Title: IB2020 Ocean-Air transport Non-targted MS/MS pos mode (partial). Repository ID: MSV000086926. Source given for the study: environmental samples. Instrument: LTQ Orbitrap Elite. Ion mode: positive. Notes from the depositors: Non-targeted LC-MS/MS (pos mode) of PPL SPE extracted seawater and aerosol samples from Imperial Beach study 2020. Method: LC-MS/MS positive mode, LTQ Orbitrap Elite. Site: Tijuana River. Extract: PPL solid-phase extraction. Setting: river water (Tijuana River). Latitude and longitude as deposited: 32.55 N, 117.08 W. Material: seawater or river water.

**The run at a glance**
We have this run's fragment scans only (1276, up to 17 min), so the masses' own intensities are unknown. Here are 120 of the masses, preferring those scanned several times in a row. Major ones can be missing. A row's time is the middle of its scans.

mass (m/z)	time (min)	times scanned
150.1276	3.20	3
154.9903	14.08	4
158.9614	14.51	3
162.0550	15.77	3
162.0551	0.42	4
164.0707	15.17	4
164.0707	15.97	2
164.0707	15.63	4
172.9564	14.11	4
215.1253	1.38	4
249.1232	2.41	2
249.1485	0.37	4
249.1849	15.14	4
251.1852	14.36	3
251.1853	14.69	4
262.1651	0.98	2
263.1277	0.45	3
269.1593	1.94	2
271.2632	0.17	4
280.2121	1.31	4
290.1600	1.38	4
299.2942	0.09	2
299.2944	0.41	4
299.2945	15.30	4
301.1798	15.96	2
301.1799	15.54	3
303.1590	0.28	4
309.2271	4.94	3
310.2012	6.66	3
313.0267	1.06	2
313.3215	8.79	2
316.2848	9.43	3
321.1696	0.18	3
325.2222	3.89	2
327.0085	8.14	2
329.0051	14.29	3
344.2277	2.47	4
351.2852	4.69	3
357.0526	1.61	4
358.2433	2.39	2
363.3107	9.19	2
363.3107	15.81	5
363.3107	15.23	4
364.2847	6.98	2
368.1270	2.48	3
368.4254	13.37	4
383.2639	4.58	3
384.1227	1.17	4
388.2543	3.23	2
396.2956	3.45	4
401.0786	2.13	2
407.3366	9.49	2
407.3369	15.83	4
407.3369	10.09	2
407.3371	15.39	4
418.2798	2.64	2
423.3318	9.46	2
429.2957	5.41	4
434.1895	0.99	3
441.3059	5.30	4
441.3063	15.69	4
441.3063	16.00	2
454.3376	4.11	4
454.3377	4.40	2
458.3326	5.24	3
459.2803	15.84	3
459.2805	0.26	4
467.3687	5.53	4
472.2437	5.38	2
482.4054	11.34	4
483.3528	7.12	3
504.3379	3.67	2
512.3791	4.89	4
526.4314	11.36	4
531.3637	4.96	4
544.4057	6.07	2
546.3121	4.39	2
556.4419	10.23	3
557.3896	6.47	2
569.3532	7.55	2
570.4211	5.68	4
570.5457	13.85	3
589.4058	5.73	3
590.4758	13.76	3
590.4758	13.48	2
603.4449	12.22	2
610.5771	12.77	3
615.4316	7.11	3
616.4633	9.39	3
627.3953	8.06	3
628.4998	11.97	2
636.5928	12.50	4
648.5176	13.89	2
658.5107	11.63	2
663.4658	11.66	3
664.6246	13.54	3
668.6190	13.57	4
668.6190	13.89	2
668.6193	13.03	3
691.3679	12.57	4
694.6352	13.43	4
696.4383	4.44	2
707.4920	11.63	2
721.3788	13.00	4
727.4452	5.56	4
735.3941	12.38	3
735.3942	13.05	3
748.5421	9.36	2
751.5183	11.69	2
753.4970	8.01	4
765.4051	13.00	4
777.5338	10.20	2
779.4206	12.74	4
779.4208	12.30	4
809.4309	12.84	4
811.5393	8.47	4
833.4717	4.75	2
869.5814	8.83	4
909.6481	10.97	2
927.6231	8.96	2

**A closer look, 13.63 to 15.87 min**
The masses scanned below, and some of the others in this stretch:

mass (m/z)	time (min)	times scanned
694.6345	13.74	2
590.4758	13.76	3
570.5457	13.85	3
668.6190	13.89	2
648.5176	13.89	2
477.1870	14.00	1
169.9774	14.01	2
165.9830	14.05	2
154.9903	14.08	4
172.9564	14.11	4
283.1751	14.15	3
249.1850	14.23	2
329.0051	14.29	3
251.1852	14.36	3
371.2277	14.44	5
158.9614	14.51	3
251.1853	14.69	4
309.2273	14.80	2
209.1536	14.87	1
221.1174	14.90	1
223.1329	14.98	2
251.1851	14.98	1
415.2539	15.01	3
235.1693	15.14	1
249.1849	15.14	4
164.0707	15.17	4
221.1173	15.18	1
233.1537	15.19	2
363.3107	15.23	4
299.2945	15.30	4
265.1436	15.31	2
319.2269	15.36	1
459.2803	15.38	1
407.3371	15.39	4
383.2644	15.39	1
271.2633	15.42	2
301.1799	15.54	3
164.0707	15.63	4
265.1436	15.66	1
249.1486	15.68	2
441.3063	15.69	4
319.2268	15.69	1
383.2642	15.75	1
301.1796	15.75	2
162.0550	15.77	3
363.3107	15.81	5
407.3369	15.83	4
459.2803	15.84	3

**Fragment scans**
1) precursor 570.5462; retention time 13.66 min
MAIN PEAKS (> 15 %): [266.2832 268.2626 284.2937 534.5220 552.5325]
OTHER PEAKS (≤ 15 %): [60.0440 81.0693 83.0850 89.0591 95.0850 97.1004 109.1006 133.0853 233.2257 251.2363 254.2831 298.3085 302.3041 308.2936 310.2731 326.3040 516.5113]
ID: Ion C35H72NO4+, likely [M+H]+ of C35H71NO4; structure open. (p = 0.99). Likely class: Sphingolipids.
Peaks: 552.5325: C35H70NO3+ | 534.5220: C35H68NO2+ | 326.3040: C20H40NO2+ | 302.3041: C18H40NO2+ | 298.3085: C19H40NO+ | 284.2937: C18H38NO+ | 268.2626: C17H34NO+ | 266.2832: C18H36N+ | 254.2831: C17H36N+ | 95.0850: C7H11+ | 60.0440: C2H6NO+

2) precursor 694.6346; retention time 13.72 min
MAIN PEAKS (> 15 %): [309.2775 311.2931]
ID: Best ion formula, uncertain: C43H84NO5+.
Peaks: 311.2931: C20H39O2+ | 309.2775: C20H37O2+

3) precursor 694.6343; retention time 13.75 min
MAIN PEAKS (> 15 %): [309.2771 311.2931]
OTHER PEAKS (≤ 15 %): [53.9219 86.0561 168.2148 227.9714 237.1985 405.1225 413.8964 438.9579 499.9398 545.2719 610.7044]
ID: Ion C43H84NO5+, likely [M+NH4]+ of C43H80O5; structure open. (p = 0.81). Likely class: Glycerolipids.
Peaks: 311.2931: C20H39O2+ | 309.2771: C20H37O2+

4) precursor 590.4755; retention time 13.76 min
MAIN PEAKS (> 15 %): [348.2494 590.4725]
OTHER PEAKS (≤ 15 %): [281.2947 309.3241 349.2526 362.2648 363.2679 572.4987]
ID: Ion C34H65NNaO5+, likely [M+Na]+ of C34H65NO5; structure open. Another ion of the same compound would help confirm this. (p = 0.92).
Peaks: 590.4725: C34H65NNaO5+ (precursor) | 362.2648: C20H37NNaO3+ | 348.2494: C19H35NNaO3+

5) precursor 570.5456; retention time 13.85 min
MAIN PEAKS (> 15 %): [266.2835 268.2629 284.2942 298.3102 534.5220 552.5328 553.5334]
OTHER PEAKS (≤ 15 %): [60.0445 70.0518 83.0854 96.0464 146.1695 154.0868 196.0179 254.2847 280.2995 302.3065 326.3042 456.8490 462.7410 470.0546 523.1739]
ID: Ion C35H72NO4+, likely [M+H]+ of C35H71NO4; structure open. (p = 0.95).
Peaks: 552.5328: C35H70NO3+ | 534.5220: C35H68NO2+ | 326.3042: C20H40NO2+ | 284.2942: C18H38NO+ | 280.2995: C19H38N+ | 268.2629: C17H34NO+ | 266.2835: C18H36N+ | 83.0854: C6H11+ | 60.0445: C2H6NO+

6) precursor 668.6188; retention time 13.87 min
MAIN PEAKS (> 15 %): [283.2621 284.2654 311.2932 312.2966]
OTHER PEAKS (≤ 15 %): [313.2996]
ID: Best ion formula, uncertain: C41H82NO5+.
Peaks: 311.2932: C20H39O2+ | 283.2621: C18H35O2+

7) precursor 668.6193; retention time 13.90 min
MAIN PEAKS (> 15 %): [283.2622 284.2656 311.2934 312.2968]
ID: Best ion formula, uncertain: C41H82NO5+.
Peaks: 311.2934: C20H39O2+ | 283.2622: C18H35O2+

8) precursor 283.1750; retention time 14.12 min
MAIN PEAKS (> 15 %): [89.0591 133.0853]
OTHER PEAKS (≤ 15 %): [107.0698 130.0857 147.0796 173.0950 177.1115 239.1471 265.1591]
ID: C12H26O7, [M+H]+: Hexaethylene glycol or an isomer (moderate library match). OCCOCCOCCOCCOCCOCCO.
Peaks: 239.1471: C10H23O6+ | 177.1115: C8H17O4+ | 89.0591: C4H9O2+

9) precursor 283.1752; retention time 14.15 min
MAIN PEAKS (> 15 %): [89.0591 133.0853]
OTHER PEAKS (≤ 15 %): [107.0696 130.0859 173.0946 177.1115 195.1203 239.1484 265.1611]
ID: Tentative: Hexaethylene glycol (C12H26O7, [M+H]+), OCCOCCOCCOCCOCCOCCO, or a close isomer.
Peaks: 239.1484: C10H23O6+ | 177.1115: C8H17O4+ | 89.0591: C4H9O2+

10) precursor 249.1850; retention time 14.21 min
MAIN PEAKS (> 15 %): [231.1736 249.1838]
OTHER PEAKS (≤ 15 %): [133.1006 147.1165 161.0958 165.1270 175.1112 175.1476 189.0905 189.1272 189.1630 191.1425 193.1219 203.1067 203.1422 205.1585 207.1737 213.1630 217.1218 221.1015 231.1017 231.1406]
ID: Ion formula C16H25O2+; adduct and structure open. (p = 0.99).
Peaks: 249.1838: C16H25O2+ (precursor) | 231.1736: C16H23O+ | 213.1630: C16H21+ | 207.1737: C14H23O+ | 205.1585: C14H21O+ | 203.1422: C14H19O+ | 193.1219: C12H17O2+ | 191.1425: C13H19O+ | 189.1630: C14H21+ | 189.1272: C13H17O+ | 175.1476: C13H19+ | 175.1112: C12H15O+ | 165.1270: C11H17O+ | 161.0958: C11H13O+ | 147.1165: C11H15+

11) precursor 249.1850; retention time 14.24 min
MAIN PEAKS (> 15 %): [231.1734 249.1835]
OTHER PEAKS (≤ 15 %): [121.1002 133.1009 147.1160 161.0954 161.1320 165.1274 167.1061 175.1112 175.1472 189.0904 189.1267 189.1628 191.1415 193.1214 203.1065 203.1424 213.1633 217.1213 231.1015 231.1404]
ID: Ion C16H25O2+, likely [M+H]+ of C16H24O2; structure open. (p = 0.76).
Peaks: 249.1835: C16H25O2+ (precursor) | 231.1734: C16H23O+ | 213.1633: C16H21+ | 203.1424: C14H19O+ | 193.1214: C12H17O2+ | 191.1415: C13H19O+ | 189.1628: C14H21+ | 189.1267: C13H17O+ | 175.1472: C13H19+ | 175.1112: C12H15O+ | 167.1061: C10H15O2+ | 165.1274: C11H17O+ | 161.1320: C12H17+ | 161.0954: C11H13O+ | 147.1160: C11H15+ | 121.1002: C9H13+

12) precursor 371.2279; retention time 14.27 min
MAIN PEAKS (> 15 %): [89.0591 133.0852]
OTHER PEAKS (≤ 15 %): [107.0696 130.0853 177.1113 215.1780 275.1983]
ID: Octaethylene glycol, OCCOCCOCCOCCOCCOCCOCCOCCO or a close isomer (C16H34O9, [M+H]+). (p = 0.92). Likely class: Organooxygen compounds.
Structure candidates for C16H34O9 [M+H]+, most likely first: Octaethylene glycol, OCCOCCOCCOCCOCCOCCOCCOCCO, p=0.45 | something else, p=0.55
Peaks: 177.1113: C8H17O4+ | 107.0696: C4H11O3+ | 89.0591: C4H9O2+

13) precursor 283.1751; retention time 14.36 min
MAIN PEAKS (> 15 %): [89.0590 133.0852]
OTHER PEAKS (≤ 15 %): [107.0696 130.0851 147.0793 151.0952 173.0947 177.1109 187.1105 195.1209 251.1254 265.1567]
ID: Level 3: C12H26O7 | [M+H]+ | Hexaethylene glycol or isomer | OCCOCCOCCOCCOCCOCCO.
Peaks: 195.1209: C8H19O5+ | 177.1109: C8H17O4+ | 151.0952: C6H15O4+ | 89.0590: C4H9O2+

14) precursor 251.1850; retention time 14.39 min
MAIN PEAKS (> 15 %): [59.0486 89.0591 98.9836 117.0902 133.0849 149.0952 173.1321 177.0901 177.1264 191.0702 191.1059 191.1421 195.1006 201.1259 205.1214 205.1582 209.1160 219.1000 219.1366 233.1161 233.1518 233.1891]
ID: Ion formula C12H27O5+; adduct and structure open. A better scan would help confirm this.

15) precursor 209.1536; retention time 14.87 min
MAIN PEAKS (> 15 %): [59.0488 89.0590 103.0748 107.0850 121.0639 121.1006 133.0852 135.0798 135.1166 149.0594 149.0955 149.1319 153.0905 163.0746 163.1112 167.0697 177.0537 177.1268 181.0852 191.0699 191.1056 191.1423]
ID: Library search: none. No confident formula. Mass differences fit H2O to 191.1423, CH4O to 177.1268, C2H6O to 163.1112, C2H4O2 to 149.1319. Small ions: 163.1112 C11H15O+, 153.0905 C9H13O2+, 149.1319 C11H17+, 149.0955 C10H13O+, 135.1166 C10H15+, 135.0798 C9H11O+, 121.1006 C9H13+, 121.0639 C8H9O+, 107.0850 C8H11+, 103.0748 C5H11O2+, 89.0590 C4H9O2+, 59.0488 C3H7O+.

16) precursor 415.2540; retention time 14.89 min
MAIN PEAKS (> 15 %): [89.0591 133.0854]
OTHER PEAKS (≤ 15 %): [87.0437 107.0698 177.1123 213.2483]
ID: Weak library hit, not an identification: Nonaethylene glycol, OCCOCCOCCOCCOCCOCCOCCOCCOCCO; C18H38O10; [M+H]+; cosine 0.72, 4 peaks. Ranked ion formulas (unconfirmed): C18H39O10+, score 0.72. If right, neutral C18H38O10, [M+H]+. Under C18H39O10+: assigned ions: 177.1123 C8H17O4+, 107.0698 C4H11O3+, 89.0591 C4H9O2+, 87.0437 C4H7O2+.

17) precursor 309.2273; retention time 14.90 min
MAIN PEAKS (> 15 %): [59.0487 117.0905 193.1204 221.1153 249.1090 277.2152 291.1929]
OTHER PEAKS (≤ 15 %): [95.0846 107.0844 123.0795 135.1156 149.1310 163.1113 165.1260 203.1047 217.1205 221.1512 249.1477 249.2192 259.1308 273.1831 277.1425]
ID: [M+H]+ of C15H32O6; a weak lead is PPG (5), CC(O)COC(C)COC(C)COC(C)COC(C)CO or something close to it. (p = 0.58).
Structure candidates for C15H32O6 [M+H]+, most likely first: PPG (5), CC(O)COC(C)COC(C)COC(C)COC(C)CO, p=0.41 | CC(O)COCC(C)OC(C)COCC(C)OC(C)CO, p=0.06 | CC(O)COC(C)COCC(C)OCC(C)OCC(C)O, p=0.05 | something else, p=0.48
Peaks: 193.1204: C12H17O2+ | 165.1260: C11H17O+ | 163.1113: C11H15O+ | 149.1310: C11H17+ | 135.1156: C10H15+ | 123.0795: C8H11O+ | 117.0905: C6H13O2+ | 107.0844: C8H11+ | 95.0846: C7H11+ | 59.0487: C3H7O+

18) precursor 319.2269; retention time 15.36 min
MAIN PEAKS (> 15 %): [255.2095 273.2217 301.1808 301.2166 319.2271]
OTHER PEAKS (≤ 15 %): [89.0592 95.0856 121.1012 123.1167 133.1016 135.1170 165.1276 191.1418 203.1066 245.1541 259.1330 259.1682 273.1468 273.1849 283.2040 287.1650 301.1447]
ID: Ion formula C20H31O3+; adduct and structure open. A better scan would help confirm this.

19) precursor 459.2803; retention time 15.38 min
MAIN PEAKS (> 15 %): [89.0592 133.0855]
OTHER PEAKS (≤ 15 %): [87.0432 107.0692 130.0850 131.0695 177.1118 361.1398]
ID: Likely decaethylene glycol, OCCOCCOCCOCCOCCOCCOCCOCCOCCOCCO or a close isomer (C20H42O11, [M+H]+). (p = 0.87).
Structure candidates for C20H42O11 [M+H]+, most likely first: decaethylene glycol, OCCOCCOCCOCCOCCOCCOCCOCCOCCOCCO, p=0.45 | something else, p=0.55
Peaks: 177.1118: C8H17O4+ | 131.0695: C6H11O3+ | 107.0692: C4H11O3+ | 89.0592: C4H9O2+ | 87.0432: C4H7O2+

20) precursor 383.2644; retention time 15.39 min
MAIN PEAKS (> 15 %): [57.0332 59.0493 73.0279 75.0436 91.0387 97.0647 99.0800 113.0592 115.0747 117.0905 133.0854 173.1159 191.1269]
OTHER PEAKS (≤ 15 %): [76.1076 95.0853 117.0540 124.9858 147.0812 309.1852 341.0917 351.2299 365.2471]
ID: [M+H]+ of C18H38O8; a weak lead is CC(O)COC(C)COCC(COCC(C)OC(C)CO)OCC(C)O or something close to it. (p = 0.50).
Peaks: 191.1269: C9H19O4+ | 173.1159: C9H17O3+ | 117.0905: C6H13O2+ | 117.0540: C5H9O3+ | 115.0747: C6H11O2+ | 113.0592: C6H9O2+ | 99.0800: C6H11O+ | 97.0647: C6H9O+ | 95.0853: C7H11+ | 91.0387: C3H7O3+ | 75.0436: C3H7O2+ | 73.0279: C3H5O2+ | 59.0493: C3H7O+ | 57.0332: C3H5O+

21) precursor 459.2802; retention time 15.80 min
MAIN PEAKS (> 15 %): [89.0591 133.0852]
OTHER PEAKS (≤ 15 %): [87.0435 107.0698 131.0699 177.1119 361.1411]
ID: Likely decaethylene glycol, OCCOCCOCCOCCOCCOCCOCCOCCOCCOCCO or a close isomer (C20H42O11, [M+H]+). (p = 0.88).
Structure candidates for C20H42O11 [M+H]+, most likely first: decaethylene glycol, OCCOCCOCCOCCOCCOCCOCCOCCOCCOCCO, p=0.45 | something else, p=0.55
Peaks: 177.1119: C8H17O4+ | 107.0698: C4H11O3+ | 89.0591: C4H9O2+ | 87.0435: C4H7O2+

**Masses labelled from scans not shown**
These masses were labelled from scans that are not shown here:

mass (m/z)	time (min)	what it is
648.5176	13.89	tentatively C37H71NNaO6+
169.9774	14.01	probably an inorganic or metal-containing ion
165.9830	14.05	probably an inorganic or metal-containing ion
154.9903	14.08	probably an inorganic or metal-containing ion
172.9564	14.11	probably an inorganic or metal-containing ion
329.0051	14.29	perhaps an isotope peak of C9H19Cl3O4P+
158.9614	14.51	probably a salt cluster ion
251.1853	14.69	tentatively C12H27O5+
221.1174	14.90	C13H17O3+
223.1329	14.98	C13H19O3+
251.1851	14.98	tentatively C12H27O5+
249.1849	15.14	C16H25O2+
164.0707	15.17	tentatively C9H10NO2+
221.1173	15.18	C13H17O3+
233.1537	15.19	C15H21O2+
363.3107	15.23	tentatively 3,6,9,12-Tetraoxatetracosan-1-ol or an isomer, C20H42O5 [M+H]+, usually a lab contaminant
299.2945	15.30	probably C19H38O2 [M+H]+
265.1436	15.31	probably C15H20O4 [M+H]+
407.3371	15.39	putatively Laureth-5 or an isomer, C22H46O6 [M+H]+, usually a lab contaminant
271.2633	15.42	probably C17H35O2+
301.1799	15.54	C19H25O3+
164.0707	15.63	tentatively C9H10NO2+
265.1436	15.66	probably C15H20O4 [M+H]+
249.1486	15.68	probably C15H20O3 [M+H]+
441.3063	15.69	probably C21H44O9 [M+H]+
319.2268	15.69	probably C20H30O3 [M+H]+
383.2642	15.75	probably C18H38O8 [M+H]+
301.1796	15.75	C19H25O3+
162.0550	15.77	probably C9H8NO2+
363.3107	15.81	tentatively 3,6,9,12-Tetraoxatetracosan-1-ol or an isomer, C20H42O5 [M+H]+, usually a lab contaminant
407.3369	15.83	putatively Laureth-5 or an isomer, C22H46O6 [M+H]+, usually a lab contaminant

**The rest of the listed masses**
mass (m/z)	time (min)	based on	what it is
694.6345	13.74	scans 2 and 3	probably C43H80O5 [M+NH4]+
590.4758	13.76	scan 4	probably C34H65NO5 [M+Na]+
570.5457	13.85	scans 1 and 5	probably C35H71NO4 [M+H]+
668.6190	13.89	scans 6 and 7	tentatively C41H82NO5+
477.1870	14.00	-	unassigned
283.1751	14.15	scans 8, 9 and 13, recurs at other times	tentatively Hexaethylene glycol or an isomer, C12H26O7 [M+H]+, usually a lab contaminant (perhaps background, or a peak's tail)
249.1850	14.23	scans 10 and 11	probably C16H24O2 [M+H]+
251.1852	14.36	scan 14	probably C12H27O5+
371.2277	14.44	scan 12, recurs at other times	Octaethylene glycol or an isomer, C16H34O9 [M+H]+, usually a lab contaminant (perhaps background, or a peak's tail)
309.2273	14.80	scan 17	tentatively PPG (5) or an isomer, C15H32O6 [M+H]+, usually a lab contaminant
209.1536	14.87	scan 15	unassigned
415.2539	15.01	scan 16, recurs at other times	unassigned (perhaps background, or a peak's tail)
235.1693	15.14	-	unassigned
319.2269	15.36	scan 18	probably C20H31O3+
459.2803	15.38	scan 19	likely decaethylene glycol or an isomer, C20H42O11 [M+H]+, usually a lab contaminant
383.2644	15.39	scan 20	tentatively CC(O)COC(C)COCC(COCC(C)OC(C)CO)OCC(C)O or an isomer, C18H38O8 [M+H]+, usually a lab contaminant
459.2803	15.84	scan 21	likely decaethylene glycol or an isomer, C20H42O11 [M+H]+, usually a lab contaminant